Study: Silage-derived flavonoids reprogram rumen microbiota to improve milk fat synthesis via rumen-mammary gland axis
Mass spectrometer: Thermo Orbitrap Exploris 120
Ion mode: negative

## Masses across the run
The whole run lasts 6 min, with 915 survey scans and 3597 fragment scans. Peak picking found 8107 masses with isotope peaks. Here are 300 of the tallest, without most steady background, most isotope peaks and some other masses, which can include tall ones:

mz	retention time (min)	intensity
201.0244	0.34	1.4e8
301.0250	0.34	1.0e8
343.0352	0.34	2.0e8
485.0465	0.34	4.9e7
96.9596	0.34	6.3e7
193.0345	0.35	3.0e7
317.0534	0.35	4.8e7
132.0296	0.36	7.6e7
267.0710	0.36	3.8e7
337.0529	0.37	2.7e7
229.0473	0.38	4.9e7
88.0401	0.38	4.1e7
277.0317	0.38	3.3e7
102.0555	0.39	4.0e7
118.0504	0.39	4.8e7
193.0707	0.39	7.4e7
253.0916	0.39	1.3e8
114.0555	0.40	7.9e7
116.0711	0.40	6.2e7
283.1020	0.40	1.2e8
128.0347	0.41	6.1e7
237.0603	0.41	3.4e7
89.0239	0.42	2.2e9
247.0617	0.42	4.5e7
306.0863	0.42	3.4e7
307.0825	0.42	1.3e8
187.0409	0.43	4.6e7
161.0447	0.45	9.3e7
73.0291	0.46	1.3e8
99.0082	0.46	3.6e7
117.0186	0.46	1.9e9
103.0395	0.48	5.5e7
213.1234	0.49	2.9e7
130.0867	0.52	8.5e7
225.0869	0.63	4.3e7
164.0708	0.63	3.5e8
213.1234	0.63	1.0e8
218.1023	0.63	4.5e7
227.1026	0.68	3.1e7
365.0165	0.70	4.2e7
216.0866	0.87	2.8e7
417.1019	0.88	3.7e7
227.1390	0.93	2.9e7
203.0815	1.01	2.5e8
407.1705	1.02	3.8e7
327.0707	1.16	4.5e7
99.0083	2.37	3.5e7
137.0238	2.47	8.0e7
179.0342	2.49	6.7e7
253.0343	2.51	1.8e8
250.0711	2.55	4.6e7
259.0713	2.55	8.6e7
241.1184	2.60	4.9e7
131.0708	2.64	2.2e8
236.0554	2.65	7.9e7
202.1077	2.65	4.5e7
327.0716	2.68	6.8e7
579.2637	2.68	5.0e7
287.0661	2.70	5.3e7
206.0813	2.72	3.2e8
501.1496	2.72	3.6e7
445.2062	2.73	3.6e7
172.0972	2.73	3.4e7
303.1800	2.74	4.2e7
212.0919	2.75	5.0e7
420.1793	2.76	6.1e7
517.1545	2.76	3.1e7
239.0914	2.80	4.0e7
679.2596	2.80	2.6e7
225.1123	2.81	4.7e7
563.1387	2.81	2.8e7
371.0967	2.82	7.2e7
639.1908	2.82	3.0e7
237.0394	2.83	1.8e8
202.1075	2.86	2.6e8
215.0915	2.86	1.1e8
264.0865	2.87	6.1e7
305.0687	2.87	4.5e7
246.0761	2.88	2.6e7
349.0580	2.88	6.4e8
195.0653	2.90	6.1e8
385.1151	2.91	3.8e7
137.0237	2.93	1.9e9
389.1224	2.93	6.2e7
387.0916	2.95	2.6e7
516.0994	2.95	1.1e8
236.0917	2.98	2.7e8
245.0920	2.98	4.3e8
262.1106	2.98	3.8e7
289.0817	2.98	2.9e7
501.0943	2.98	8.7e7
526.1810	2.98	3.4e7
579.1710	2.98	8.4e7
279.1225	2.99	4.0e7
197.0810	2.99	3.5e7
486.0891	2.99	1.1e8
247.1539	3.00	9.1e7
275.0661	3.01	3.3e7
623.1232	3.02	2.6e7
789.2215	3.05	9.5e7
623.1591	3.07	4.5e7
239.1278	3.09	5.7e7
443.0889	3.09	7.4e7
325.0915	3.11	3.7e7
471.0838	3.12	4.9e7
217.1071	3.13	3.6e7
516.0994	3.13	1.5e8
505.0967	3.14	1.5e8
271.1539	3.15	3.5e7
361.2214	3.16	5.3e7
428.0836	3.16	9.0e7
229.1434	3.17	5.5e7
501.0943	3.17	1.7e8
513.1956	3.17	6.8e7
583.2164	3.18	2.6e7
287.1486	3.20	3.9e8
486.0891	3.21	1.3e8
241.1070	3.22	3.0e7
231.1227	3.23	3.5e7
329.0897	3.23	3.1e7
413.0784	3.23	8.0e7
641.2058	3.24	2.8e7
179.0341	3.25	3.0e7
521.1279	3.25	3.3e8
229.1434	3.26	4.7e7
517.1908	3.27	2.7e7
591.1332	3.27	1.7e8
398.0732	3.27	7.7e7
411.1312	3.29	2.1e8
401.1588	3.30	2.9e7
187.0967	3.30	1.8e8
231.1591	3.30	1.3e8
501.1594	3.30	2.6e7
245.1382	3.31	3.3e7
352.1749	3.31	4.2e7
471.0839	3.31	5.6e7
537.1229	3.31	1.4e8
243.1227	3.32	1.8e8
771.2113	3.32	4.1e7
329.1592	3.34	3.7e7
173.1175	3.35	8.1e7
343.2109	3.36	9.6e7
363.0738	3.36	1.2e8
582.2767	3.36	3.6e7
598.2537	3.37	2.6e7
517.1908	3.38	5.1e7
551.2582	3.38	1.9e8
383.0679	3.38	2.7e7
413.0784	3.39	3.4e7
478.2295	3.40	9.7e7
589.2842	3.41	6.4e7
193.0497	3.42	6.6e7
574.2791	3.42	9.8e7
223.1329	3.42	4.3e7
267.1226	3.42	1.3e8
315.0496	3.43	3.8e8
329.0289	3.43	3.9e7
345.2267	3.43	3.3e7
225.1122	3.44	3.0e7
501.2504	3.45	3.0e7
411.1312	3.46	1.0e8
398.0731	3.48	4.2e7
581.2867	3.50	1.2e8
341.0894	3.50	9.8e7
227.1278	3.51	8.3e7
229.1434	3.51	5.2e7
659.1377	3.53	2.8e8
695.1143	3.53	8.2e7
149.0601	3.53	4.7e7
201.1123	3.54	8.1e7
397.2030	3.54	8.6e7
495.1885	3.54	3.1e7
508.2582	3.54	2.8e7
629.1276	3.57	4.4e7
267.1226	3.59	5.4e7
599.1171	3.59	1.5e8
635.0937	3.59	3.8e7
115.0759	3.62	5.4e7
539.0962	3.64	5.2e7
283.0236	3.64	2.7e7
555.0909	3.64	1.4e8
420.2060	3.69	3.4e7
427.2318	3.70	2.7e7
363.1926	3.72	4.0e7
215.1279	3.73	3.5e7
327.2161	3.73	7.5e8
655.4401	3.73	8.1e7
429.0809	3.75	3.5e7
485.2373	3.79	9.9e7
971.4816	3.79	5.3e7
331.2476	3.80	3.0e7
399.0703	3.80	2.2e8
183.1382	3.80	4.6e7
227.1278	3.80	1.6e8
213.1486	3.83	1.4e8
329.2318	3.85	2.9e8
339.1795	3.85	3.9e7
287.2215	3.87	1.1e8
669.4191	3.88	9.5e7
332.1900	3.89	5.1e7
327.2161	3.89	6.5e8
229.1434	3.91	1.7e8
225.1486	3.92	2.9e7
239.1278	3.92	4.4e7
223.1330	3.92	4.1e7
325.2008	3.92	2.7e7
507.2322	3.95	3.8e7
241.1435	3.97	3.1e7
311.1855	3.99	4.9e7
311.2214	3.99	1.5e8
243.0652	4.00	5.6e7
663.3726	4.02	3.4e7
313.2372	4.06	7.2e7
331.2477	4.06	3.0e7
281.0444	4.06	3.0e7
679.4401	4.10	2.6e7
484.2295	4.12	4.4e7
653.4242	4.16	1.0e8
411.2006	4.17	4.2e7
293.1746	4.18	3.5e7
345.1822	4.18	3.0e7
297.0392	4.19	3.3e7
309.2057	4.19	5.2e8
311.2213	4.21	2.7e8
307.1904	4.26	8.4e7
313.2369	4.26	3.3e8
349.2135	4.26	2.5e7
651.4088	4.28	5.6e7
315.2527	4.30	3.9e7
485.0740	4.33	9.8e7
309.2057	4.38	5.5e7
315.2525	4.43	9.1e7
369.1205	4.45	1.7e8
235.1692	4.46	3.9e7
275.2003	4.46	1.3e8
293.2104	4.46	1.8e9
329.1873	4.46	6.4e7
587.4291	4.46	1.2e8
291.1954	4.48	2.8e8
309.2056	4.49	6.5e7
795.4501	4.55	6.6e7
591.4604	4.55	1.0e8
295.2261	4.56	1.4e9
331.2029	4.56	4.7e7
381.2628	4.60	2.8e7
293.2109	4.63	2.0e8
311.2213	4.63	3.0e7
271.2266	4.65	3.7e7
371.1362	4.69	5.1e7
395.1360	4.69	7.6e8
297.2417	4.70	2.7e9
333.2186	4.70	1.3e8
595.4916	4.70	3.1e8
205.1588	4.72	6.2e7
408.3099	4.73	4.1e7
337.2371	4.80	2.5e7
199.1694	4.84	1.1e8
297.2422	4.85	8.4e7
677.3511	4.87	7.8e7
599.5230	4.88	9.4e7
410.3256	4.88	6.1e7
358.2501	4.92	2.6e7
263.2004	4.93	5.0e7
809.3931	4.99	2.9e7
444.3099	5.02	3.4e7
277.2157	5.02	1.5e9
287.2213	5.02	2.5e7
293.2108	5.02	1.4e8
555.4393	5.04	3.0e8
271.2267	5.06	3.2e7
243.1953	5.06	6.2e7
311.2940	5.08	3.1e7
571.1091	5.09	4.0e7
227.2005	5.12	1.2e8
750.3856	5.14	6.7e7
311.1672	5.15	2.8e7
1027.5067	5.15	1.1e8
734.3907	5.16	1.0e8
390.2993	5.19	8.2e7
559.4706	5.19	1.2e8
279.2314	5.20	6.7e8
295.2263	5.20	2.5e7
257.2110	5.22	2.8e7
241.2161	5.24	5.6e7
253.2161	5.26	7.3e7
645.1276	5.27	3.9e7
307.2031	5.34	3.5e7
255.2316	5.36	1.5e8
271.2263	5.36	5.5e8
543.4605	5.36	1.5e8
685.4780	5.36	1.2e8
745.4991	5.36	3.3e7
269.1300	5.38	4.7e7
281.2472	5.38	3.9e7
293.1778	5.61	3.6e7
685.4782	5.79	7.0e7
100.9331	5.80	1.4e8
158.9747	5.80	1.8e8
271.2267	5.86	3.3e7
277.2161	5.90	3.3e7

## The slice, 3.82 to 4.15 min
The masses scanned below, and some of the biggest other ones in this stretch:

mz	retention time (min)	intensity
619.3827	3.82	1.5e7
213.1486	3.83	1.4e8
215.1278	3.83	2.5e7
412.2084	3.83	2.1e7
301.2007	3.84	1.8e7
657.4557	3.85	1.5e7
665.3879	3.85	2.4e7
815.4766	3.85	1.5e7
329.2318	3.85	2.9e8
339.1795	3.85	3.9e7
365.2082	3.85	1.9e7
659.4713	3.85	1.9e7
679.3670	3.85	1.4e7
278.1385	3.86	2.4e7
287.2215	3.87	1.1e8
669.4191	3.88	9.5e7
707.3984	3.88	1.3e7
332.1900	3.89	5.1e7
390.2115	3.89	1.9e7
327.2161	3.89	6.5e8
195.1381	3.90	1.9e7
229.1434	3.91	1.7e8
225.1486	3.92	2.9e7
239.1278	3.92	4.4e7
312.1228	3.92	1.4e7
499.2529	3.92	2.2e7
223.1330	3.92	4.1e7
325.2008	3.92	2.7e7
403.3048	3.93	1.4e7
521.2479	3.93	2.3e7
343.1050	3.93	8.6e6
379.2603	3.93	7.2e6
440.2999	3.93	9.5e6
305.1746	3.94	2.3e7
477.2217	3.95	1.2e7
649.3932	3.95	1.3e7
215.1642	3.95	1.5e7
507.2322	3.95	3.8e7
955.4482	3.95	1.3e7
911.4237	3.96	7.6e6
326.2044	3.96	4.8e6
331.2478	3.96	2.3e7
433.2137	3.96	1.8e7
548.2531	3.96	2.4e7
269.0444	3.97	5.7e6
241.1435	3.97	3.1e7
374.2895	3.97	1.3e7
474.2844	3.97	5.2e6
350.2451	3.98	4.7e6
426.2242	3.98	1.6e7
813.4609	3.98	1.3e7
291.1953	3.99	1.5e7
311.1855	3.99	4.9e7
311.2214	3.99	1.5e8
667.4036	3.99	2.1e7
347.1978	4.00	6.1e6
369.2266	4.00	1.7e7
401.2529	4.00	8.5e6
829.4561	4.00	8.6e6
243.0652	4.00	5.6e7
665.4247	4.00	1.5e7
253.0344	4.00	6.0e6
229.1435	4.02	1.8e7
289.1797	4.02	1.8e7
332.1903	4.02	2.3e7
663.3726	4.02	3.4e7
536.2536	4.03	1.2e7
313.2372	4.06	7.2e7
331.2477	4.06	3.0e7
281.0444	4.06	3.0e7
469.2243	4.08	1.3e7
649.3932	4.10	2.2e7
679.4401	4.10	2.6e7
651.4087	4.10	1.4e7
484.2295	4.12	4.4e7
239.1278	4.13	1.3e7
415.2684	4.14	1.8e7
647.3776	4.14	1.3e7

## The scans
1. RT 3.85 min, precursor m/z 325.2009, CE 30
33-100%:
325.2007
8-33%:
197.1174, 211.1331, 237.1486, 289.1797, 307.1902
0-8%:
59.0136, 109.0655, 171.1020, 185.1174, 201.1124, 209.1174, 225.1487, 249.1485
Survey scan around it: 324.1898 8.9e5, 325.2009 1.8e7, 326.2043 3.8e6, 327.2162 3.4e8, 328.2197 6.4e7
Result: Composition C18H29O5-; not identified further.
Peaks:
- m/z 325.2007 precursor
- m/z 307.1902 C18H27O4- (H2O lost)
- m/z 289.1797 C18H25O3- (2 H2O lost)
- m/z 249.1485 C15H21O3- (C3H8O2 lost)
- m/z 237.1486 C14H21O3- (C4H8O2 lost)
- m/z 225.1487 C13H21O3-
- m/z 211.1331 C12H19O3-
- m/z 209.1174 C12H17O3-
- m/z 201.1124 C10H17O4-
- m/z 197.1174 C11H17O3-
- m/z 185.1174 C10H17O3-
- m/z 171.1020 C9H15O3-
- m/z 109.0655 C7H9O-
- m/z 59.0136 C2H3O2-

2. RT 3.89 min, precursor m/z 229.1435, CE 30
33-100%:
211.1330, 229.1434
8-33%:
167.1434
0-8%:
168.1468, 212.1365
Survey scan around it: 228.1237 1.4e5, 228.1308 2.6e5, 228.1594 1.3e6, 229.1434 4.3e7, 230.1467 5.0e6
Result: Composition C12H21O4-; not identified further. Likely class: Fatty Acyls.
Peaks:
- m/z 229.1434 precursor
- m/z 211.1330 C12H19O3- (H2O lost)
- m/z 167.1434 C11H19O- (CH2O3 lost)

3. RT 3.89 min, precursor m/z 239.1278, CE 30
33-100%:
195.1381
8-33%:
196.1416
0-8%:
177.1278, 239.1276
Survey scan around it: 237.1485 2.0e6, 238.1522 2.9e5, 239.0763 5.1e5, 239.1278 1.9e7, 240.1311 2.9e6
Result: Likely formula C13H20O4 ([M-H]-, ion C13H19O4-).
Peaks:
- m/z 239.1276 precursor
- m/z 195.1381 C12H19O2- (CO2 lost)

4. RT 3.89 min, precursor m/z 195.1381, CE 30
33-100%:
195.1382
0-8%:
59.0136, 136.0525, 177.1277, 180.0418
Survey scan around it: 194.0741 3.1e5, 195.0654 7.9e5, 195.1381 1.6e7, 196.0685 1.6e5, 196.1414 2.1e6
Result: Appears at about the same time as scan 3, which has this ion among its fragments, so it may be a piece broken off in the ion source. Going by this scan only: Likely formula C12H20O2 ([M-H]-, ion C12H19O2-).
Peaks:
- m/z 195.1382 precursor
- m/z 177.1277 C12H17O- (H2O lost)
- m/z 59.0136 C2H3O2-

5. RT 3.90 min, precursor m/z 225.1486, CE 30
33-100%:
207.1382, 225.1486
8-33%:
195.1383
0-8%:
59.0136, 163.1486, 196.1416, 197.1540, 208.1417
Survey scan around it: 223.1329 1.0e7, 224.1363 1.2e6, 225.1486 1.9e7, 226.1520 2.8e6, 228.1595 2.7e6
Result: Comes out with scan 1, which has this ion among its fragments, so it may be a piece broken off in the ion source. Without that clue: Composition C13H21O3-; not identified further. Likely class: Fatty Acyls.
Peaks:
- m/z 225.1486 precursor
- m/z 207.1382 C13H19O2- (H2O lost)
- m/z 197.1540 C12H21O2- (CO lost)
- m/z 195.1383 C12H19O2- (CH2O lost)
- m/z 163.1486 C12H19- (CH2O3 lost)
- m/z 59.0136 C2H3O2-

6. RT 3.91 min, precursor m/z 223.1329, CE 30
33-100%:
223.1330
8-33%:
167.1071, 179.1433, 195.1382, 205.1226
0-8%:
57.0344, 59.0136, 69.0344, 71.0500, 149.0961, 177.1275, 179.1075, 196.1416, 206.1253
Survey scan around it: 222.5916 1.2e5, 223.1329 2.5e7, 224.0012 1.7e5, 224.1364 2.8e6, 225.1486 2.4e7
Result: Composition C13H19O3-; not identified further. Likely class: Fatty Acyls.
Peaks:
- m/z 223.1330 precursor
- m/z 205.1226 C13H17O2- (H2O lost)
- m/z 195.1382 C12H19O2- (CO lost)
- m/z 179.1433 C12H19O- (CO2 lost)
- m/z 179.1075 C11H15O2- (C2H4O lost)
- m/z 177.1275 C12H17O- (CH2O2 lost)
- m/z 167.1071 C10H15O2- (C3H4O lost)
- m/z 149.0961 C10H13O- (C3H6O2 lost)
- m/z 71.0500 C4H7O-
- m/z 69.0344 C4H5O-
- m/z 59.0136 C2H3O2-
- m/z 57.0344 C3H5O-

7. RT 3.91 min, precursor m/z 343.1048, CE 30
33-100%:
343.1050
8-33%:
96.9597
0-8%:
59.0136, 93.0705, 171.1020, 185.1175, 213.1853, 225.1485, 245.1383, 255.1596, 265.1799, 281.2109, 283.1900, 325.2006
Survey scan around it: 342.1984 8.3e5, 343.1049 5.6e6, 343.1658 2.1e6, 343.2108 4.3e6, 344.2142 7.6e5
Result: By mass alone: 171.1020 C9H15O3-, 93.0705 C7H9-, 59.0136 C2H3O2-. The spectrum may be mixed.

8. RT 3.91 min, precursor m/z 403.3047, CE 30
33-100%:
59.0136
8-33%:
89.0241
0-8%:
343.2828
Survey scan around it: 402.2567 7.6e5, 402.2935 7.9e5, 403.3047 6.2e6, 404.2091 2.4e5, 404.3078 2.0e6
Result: Tentative composition C22H43O6-.
Peaks:
- m/z 89.0241 C3H5O3-
- m/z 59.0136 C2H3O2-

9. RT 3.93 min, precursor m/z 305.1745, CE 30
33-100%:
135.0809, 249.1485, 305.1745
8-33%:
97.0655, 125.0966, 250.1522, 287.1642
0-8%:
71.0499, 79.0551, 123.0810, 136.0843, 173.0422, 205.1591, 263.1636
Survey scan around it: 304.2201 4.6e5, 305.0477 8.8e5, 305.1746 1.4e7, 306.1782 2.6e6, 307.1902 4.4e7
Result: Composition C18H25O4-; not identified further.
Peaks:
- m/z 305.1745 precursor
- m/z 287.1642 C18H23O3- (H2O lost)
- m/z 263.1636 C16H23O3- (C2H2O lost)
- m/z 249.1485 C15H21O3- (C3H4O lost)
- m/z 205.1591 C14H21O-
- m/z 135.0809 C9H11O-
- m/z 125.0966 C8H13O-
- m/z 123.0810 C8H11O-
- m/z 97.0655 C6H9O-
- m/z 79.0551 C6H7-
- m/z 71.0499 C4H7O-

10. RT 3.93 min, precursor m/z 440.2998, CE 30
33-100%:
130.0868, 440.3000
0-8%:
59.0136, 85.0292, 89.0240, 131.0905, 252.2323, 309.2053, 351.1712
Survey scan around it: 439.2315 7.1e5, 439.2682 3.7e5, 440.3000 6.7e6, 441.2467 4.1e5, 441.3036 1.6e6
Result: Likely formula C24H43NO6 ([M-H]-, ion C24H42NO6-). Likely class: Carboxylic acids and derivatives.
Peaks:
- m/z 440.3000 precursor
- m/z 252.2323 C16H30NO-
- m/z 130.0868 C6H12NO2-
- m/z 85.0292 C4H5O2-

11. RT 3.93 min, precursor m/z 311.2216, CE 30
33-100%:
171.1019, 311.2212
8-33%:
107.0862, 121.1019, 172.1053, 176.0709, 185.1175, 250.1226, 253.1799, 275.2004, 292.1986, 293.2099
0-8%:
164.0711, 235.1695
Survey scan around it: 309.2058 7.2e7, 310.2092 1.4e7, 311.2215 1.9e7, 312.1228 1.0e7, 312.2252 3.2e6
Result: Composition C18H31O4-; not identified further.
Peaks:
- m/z 311.2212 precursor
- m/z 275.2004 C18H27O2- (2 H2O lost)
- m/z 253.1799 C15H25O3- (C3H6O lost)
- m/z 235.1695 C15H23O2- (C3H8O2 lost)
- m/z 185.1175 C10H17O3-
- m/z 171.1019 C9H15O3-
- m/z 121.1019 C9H13-
- m/z 107.0862 C8H11-

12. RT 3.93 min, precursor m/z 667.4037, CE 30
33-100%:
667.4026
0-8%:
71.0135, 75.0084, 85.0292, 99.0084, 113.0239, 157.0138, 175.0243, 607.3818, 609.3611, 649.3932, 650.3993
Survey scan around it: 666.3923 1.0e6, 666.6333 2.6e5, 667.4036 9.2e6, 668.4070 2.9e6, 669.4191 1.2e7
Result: Likely formula C36H60O11 ([M-H]-, ion C36H59O11-).
Peaks:
- m/z 667.4026 precursor
- m/z 649.3932 C36H57O10- (H2O lost)
- m/z 609.3611 C33H53O10- (C3H6O lost)
- m/z 607.3818 C34H55O9- (C2H4O2 lost)
- m/z 175.0243 C6H7O6-
- m/z 157.0138 C6H5O5-
- m/z 113.0239 C5H5O3-
- m/z 99.0084 C4H3O3-
- m/z 85.0292 C4H5O2-
- m/z 75.0084 C2H3O3-
- m/z 71.0135 C3H3O2-

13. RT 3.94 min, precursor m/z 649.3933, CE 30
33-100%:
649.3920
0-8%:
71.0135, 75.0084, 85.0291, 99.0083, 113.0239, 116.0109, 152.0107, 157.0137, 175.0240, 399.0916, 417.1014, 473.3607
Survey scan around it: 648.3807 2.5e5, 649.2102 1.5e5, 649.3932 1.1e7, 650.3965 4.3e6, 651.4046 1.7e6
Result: Likely formula C36H58O10 ([M-H]-, ion C36H57O10-). Likely class: Prenol lipids.
Candidates for C36H58O10 [M-H]-, with the chance of each:
- 0.24 soyasapogenol A 3-O-beta-glucuronide, CC1(C)CC2C3=CCC4C5(C)CCC(OC6OC(C(=O)O)C(O)C(O)C6O)C(C)(CO)C5CCC4(C)C3(C)CCC2(C)C(O)C1O
- 0.05 CC1(C)CCC2(CO)C(O)CC3(C)C(=CCC4C5(C)CCC(OC6OC(C(=O)O)C(O)C(O)C6O)C(C)(CO)C5CCC43C)C2C1
- 0.71 something else
Peaks:
- m/z 649.3920 precursor
- m/z 473.3607 C30H49O4-
- m/z 175.0240 C6H7O6-
- m/z 157.0137 C6H5O5-
- m/z 152.0107 C7H4O4-•
- m/z 113.0239 C5H5O3-
- m/z 99.0083 C4H3O3-
- m/z 85.0291 C4H5O2-
- m/z 75.0084 C2H3O3-
- m/z 71.0135 C3H3O2-

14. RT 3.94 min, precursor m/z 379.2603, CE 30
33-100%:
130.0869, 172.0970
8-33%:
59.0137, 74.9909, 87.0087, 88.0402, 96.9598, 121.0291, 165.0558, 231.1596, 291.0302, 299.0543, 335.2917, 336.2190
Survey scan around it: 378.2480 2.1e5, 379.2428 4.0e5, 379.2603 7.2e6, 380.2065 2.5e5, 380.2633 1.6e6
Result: By mass alone: 172.0970 C8H14NO3-, 130.0869 C6H12NO2-, 88.0402 C3H6NO2-, 87.0087 C3H3O3-, 59.0137 C2H3O2-.

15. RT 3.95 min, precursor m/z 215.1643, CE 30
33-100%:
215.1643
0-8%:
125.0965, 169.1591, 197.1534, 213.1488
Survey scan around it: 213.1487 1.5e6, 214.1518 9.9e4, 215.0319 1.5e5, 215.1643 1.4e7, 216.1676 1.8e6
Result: Composition C12H23O3-; not identified further.
Peaks:
- m/z 215.1643 precursor
- m/z 197.1534 C12H21O2- (H2O lost)
- m/z 169.1591 C11H21O- (CH2O2 lost)
- m/z 125.0965 C8H13O- (C4H10O2 lost)

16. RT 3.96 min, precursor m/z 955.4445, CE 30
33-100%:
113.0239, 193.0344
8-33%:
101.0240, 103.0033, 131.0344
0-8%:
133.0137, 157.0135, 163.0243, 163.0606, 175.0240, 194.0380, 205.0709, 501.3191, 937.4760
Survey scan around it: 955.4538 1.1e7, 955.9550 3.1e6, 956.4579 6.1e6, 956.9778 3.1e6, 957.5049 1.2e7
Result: By mass alone: 157.0135 C6H5O5-, 131.0344 C5H7O4-, 113.0239 C5H5O3-, 103.0033 C3H3O4-, 101.0240 C4H5O3-. Often a marker: 113.0239 (hexuronic acid or hexose fragment); isomers are possible.

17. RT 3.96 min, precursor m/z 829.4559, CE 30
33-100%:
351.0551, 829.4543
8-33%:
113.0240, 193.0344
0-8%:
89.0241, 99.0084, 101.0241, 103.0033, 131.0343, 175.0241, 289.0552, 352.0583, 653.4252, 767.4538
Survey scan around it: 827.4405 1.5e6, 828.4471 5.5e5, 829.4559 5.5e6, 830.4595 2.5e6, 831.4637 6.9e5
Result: Tentative composition C42H69O16-.
Peaks:
- m/z 829.4543 precursor
- m/z 767.4538 C41H67O13- (CH2O3 lost)
- m/z 653.4252 C36H61O10-
- m/z 351.0551 C12H15O12-
- m/z 289.0552 C11H13O9-
- m/z 193.0344 C6H9O7-
- m/z 175.0241 C6H7O6-
- m/z 113.0240 C5H5O3-
- m/z 103.0033 C3H3O4-
- m/z 99.0084 C4H3O3-

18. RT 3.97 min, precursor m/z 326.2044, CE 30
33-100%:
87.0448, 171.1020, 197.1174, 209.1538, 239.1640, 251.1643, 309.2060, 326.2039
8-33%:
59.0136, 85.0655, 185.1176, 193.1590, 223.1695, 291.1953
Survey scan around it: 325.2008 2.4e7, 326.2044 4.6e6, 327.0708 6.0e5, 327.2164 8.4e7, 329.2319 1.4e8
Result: Tentative composition C18H29O5-. The selected precursor is its M+1 isotope peak.

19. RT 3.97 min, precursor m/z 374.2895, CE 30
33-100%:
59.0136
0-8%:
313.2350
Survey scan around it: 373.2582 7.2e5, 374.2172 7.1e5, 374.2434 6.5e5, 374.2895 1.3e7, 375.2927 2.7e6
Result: Composition C20H40NO5-; not identified further.
Peaks:
- m/z 59.0136 C2H3O2-

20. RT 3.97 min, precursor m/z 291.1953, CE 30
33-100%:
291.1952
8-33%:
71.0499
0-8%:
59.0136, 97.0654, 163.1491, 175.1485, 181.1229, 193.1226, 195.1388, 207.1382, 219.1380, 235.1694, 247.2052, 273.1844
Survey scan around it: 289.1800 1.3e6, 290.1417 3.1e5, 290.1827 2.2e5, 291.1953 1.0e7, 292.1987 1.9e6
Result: Composition C18H27O3-; not identified further. Likely class: Fatty Acyls.
Peaks:
- m/z 291.1952 precursor
- m/z 273.1844 C18H25O2- (H2O lost)
- m/z 247.2052 C17H27O- (CO2 lost)
- m/z 235.1694 C15H23O2- (C3H4O lost)
- m/z 219.1380 C14H19O2- (C4H8O lost)
- m/z 207.1382 C13H19O2- (C5H8O lost)
- m/z 195.1388 C12H19O2- (C6H8O lost)
- m/z 181.1229 C11H17O2-
- m/z 175.1485 C13H19-
- m/z 163.1491 C12H19-
- m/z 97.0654 C6H9O-
- m/z 71.0499 C4H7O-
- m/z 59.0136 C2H3O2-

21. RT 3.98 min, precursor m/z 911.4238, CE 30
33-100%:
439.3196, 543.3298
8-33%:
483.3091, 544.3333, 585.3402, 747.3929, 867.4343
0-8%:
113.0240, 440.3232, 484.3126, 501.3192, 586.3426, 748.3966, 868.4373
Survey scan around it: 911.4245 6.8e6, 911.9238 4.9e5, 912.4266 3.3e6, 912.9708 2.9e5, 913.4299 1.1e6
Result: [M-H]- of C45H68O19; a weak lead is 3-(6'-O-Malonyl)-Glu-28-Glu Medicagenic acid (NMR), CC1(C)CCC2(C(=O)OC3OC(CO)C(O)C(O)C3O)CCC3(C)C(=CCC4C5(C)CC(O)C(OC6OC(COC(=O)CC(=O)O)C(O)C(O)C6O)C(C)(C(=O)O)C5CCC43C)C2C1 or something close to it.
Peaks:
- m/z 867.4343 C44H67O17- (CO2 lost)
- m/z 747.3929 C40H59O13-
- m/z 585.3402 C34H49O8-
- m/z 543.3298 C32H47O7-
- m/z 501.3192 C30H45O6-
- m/z 483.3091 C30H43O5-
- m/z 439.3196 C29H43O3-

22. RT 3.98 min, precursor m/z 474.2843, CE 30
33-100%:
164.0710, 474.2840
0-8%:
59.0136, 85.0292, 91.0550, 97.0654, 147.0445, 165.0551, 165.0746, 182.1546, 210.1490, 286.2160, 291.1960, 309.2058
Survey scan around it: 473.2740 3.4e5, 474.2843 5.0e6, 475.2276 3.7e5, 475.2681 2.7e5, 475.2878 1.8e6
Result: Likely formula C27H41NO6 ([M-H]-, ion C27H40NO6-). Likely class: Carboxylic acids and derivatives.
Peaks:
- m/z 474.2840 precursor
- m/z 286.2160 C19H28NO-
- m/z 210.1490 C12H20NO2-
- m/z 165.0551 C9H9O3-
- m/z 164.0710 C9H10NO2-
- m/z 147.0445 C9H7O2-
- m/z 91.0550 C7H7-
- m/z 85.0292 C4H5O2-
- m/z 59.0136 C2H3O2-

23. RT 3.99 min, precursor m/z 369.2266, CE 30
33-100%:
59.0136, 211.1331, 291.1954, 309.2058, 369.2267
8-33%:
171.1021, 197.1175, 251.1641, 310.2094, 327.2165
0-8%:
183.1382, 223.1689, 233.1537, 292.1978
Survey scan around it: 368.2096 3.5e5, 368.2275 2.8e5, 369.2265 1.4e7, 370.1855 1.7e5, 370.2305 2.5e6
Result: Composition C20H33O6-; not identified further.
Peaks:
- m/z 369.2267 precursor
- m/z 327.2165 C18H31O5- (C2H2O lost)
- m/z 309.2058 C18H29O4- (C2H4O2 lost)
- m/z 291.1954 C18H27O3- (C2H6O3 lost)
- m/z 251.1641 C15H23O3-
- m/z 233.1537 C15H21O2-
- m/z 223.1689 C14H23O2-
- m/z 211.1331 C12H19O3-
- m/z 197.1175 C11H17O3-
- m/z 183.1382 C11H19O2-
- m/z 171.1021 C9H15O3-
- m/z 59.0136 C2H3O2-

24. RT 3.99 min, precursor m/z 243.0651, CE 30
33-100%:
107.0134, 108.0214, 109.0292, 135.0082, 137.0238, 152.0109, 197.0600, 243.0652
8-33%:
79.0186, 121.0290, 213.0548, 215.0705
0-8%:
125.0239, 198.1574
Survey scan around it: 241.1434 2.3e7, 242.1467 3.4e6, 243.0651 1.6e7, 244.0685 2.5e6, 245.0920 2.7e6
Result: Composition C14H11O4-; not identified further. Likely class: Benzene and substituted derivatives.
Peaks:
- m/z 243.0652 precursor
- m/z 215.0705 C13H11O3- (CO lost)
- m/z 213.0548 C13H9O3- (CH2O lost)
- m/z 197.0600 C13H9O2- (CH2O2 lost)
- m/z 152.0109 C7H4O4-•
- m/z 137.0238 C7H5O3-
- m/z 125.0239 C6H5O3-
- m/z 121.0290 C7H5O2-
- m/z 109.0292 C6H5O2-
- m/z 108.0214 C6H4O2-•
- m/z 79.0186 C5H3O-

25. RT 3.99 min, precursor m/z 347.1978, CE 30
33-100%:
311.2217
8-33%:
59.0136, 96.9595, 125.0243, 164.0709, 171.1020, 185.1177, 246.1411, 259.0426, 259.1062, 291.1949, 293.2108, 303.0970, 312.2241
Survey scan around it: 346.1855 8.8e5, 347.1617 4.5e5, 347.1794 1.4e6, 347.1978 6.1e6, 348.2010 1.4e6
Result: Likely formula C18H32O4 ([M+Cl]-, ion C18H32ClO4-).
Peaks:
- m/z 311.2217 C18H31O4- (HCl lost)
- m/z 293.2108 C18H29O3-
- m/z 185.1177 C10H17O3-
- m/z 171.1020 C9H15O3-
- m/z 125.0243 C6H5O3-
- m/z 59.0136 C2H3O2-

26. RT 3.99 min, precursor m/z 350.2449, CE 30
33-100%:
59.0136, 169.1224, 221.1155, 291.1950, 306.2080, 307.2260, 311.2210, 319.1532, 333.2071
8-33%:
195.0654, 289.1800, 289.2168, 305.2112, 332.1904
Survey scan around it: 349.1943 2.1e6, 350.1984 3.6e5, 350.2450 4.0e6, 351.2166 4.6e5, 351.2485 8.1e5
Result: By mass alone: 169.1224 C10H17O2-, 59.0136 C2H3O2-.

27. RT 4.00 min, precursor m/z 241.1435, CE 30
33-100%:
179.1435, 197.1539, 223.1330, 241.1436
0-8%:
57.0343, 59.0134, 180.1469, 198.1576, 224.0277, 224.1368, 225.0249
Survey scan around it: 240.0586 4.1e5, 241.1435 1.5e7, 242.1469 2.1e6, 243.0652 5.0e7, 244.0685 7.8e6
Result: A weak lead: FA 13:2;O2, C13H22O4, [M-H]-.
Peaks:
- m/z 241.1436 precursor
- m/z 223.1330 C13H19O3- (H2O lost)
- m/z 197.1539 C12H21O2- (CO2 lost)
- m/z 179.1435 C12H19O- (CH2O3 lost)

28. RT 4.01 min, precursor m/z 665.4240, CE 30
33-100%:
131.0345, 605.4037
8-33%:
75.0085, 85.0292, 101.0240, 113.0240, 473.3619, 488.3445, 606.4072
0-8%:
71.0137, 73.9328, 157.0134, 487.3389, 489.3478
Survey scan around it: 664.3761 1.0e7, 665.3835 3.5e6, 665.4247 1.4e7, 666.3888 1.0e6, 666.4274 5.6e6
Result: Composition C37H61O10-; not identified further.
Peaks:
- m/z 605.4037 C35H57O8- (C2H4O2 lost)
- m/z 473.3619 C30H49O4-
- m/z 131.0345 C5H7O4-
- m/z 113.0240 C5H5O3-
- m/z 101.0240 C4H5O3-
- m/z 85.0292 C4H5O2-
- m/z 75.0085 C2H3O3-

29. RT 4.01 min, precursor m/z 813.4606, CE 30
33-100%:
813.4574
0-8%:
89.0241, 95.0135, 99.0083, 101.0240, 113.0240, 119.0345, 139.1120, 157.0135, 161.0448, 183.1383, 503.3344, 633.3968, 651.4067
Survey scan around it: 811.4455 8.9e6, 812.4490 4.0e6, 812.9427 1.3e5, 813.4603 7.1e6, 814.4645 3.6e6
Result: Likely formula C42H70O15 ([M-H]-, ion C42H69O15-).
Peaks:
- m/z 813.4574 precursor
- m/z 651.4067 C36H59O10-
- m/z 633.3968 C36H57O9-
- m/z 503.3344 C30H47O6-
- m/z 183.1383 C11H19O2-
- m/z 161.0448 C6H9O5-
- m/z 157.0135 C6H5O5-
- m/z 139.1120 C9H15O-
- m/z 119.0345 C4H7O4-
- m/z 113.0240 C5H5O3-
- m/z 101.0240 C4H5O3-
- m/z 99.0083 C4H3O3-
- m/z 95.0135 C5H3O2-
- m/z 89.0241 C3H5O3-

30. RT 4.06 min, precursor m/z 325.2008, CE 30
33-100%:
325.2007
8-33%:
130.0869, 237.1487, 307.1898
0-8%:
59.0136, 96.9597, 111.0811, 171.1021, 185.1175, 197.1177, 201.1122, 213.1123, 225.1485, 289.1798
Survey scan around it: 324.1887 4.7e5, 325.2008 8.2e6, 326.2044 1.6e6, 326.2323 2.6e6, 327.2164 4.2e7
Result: Composition C18H29O5-; not identified further.
Peaks:
- m/z 325.2007 precursor
- m/z 307.1898 C18H27O4- (H2O lost)
- m/z 289.1798 C18H25O3- (2 H2O lost)
- m/z 237.1487 C14H21O3- (C4H8O2 lost)
- m/z 225.1485 C13H21O3-
- m/z 213.1123 C11H17O4-
- m/z 201.1122 C10H17O4-
- m/z 197.1177 C11H17O3-
- m/z 185.1175 C10H17O3-
- m/z 171.1021 C9H15O3-
- m/z 111.0811 C7H11O-
- m/z 59.0136 C2H3O2-

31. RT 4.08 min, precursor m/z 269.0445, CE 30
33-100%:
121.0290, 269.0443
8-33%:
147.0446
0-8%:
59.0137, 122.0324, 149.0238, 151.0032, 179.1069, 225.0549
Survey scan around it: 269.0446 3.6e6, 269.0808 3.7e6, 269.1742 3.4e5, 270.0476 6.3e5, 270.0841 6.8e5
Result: [M-H]- of C15H10O5; a weak lead is Apigenin, O=c1cc(-c2ccc(O)cc2)oc2cc(O)cc(O)c12 or something close to it. Likely class: Flavonoids. The spectrum may be mixed.
Candidates for C15H10O5 [M-H]-, with the chance of each:
- 0.47 Apigenin, O=c1cc(-c2ccc(O)cc2)oc2cc(O)cc(O)c12
- 0.06 2-(2,3,4-trihydroxyphenyl)chromen-4-one, O=c1cc(-c2ccc(O)c(O)c2O)oc2ccccc12
- 0.47 something else
Peaks:
- m/z 269.0443 precursor
- m/z 121.0290 C7H5O2-

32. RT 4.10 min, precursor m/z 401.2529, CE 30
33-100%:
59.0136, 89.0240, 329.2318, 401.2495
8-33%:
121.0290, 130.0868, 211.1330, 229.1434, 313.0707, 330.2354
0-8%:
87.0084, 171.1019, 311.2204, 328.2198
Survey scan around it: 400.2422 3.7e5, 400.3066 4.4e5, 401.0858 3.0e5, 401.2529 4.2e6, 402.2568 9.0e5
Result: Tentative composition C21H37O7-.
Peaks:
- m/z 401.2495 precursor
- m/z 329.2318 C18H33O5- (C3H4O2 lost)
- m/z 229.1434 C12H21O4-
- m/z 211.1330 C12H19O3-
- m/z 171.1019 C9H15O3-
- m/z 121.0290 C7H5O2-
- m/z 89.0240 C3H5O3-
- m/z 87.0084 C3H3O3-
- m/z 59.0136 C2H3O2-

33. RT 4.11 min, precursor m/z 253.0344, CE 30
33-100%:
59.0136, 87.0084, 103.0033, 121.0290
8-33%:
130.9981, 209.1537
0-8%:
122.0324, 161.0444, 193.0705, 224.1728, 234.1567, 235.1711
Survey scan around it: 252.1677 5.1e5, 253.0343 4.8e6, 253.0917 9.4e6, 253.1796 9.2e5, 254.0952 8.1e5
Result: Composition C11H9O7-; not identified further. Likely class: Benzene and substituted derivatives.
Peaks:
- m/z 130.9981 C4H3O5-
- m/z 121.0290 C7H5O2-
- m/z 103.0033 C3H3O4-
- m/z 87.0084 C3H3O3-
- m/z 59.0136 C2H3O2-

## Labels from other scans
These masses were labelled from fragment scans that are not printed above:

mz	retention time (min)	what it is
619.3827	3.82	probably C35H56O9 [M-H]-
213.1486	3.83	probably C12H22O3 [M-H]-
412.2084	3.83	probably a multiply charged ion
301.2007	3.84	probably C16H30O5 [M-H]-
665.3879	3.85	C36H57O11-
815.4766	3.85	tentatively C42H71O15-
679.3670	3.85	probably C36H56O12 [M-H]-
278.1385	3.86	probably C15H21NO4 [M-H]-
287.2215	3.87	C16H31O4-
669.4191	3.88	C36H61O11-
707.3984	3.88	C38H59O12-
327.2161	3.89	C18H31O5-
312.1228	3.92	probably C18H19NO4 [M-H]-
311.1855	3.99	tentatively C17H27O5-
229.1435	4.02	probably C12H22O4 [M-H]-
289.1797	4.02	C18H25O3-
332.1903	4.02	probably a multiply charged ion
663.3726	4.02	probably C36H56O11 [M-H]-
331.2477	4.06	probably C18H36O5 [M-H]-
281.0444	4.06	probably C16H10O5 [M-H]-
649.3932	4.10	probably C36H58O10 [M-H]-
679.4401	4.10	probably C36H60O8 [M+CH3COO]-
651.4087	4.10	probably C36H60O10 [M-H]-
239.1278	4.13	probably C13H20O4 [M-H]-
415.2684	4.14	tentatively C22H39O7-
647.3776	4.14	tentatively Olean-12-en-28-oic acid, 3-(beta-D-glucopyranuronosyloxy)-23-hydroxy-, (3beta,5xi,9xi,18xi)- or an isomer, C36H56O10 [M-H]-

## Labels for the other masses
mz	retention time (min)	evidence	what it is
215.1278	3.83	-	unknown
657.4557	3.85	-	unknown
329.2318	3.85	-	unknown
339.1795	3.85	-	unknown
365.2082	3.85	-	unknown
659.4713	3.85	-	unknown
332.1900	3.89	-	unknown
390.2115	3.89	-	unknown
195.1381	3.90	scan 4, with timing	C12H19O2-, probably an in-source fragment of the molecule that gives 239.1278 (C13H20O4)
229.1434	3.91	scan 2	C12H21O4-
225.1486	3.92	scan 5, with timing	C13H21O3-, probably an in-source fragment of the molecule that gives 325.2008 (C18H29O5-)
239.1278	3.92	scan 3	probably C13H20O4 [M-H]-
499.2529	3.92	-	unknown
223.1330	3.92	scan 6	C13H19O3-
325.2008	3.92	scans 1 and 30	C18H29O5-
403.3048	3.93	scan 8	tentatively C22H43O6-
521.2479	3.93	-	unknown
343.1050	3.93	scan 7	unknown
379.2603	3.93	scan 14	unknown
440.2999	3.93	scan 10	probably C24H43NO6 [M-H]-
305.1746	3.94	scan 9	C18H25O4-
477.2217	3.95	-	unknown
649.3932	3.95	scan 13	probably C36H58O10 [M-H]-
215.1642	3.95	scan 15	C12H23O3-
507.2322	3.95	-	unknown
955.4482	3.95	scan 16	unknown
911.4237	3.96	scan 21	tentatively 3-(6'-O-Malonyl)-Glu-28-Glu Medicagenic acid (NMR) or an isomer, C45H68O19 [M-H]-
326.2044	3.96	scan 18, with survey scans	probably an isotope peak of 325.2008
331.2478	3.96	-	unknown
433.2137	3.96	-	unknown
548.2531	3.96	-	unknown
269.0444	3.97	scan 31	tentatively Apigenin or an isomer, C15H10O5 [M-H]- (the spectrum may be mixed)
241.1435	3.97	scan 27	tentatively FA 13:2;O2, C13H22O4 [M-H]-
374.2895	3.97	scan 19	C20H40NO5-
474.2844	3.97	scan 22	probably C27H41NO6 [M-H]-
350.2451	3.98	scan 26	unknown
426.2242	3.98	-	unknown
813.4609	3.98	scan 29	probably C42H70O15 [M-H]-
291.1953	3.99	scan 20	C18H27O3-
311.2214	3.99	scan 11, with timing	probably [M-H]- of the molecule that gives 347.1978 (C18H32O4)
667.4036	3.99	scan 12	probably C36H60O11 [M-H]-
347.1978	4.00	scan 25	probably C18H32O4 [M+Cl]-
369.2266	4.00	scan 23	C20H33O6-
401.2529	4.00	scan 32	tentatively C21H37O7-
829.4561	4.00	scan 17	tentatively C42H69O16-
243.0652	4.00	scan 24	C14H11O4-
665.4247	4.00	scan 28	C37H61O10-
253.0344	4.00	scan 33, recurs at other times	C11H9O7- (perhaps background, or a peak's tail)
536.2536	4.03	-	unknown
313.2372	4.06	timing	probably [M-H-H2O]- of the molecule that gives 331.2477 (C18H36O5)
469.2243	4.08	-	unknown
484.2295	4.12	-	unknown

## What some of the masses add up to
- At 3.92 min, 2 masses probably come from one molecule, C13H20O4: 239.1278 [M-H]- and 195.1381 fragment.
- At 4.00 min, 2 masses probably come from one molecule, C18H32O4: 347.1978 [M+Cl]- and 311.2214 [M-H]-.
- At 4.06 min, 2 masses probably come from one molecule, C18H36O5: 331.2477 [M-H]- and 313.2372 [M-H-H2O]-.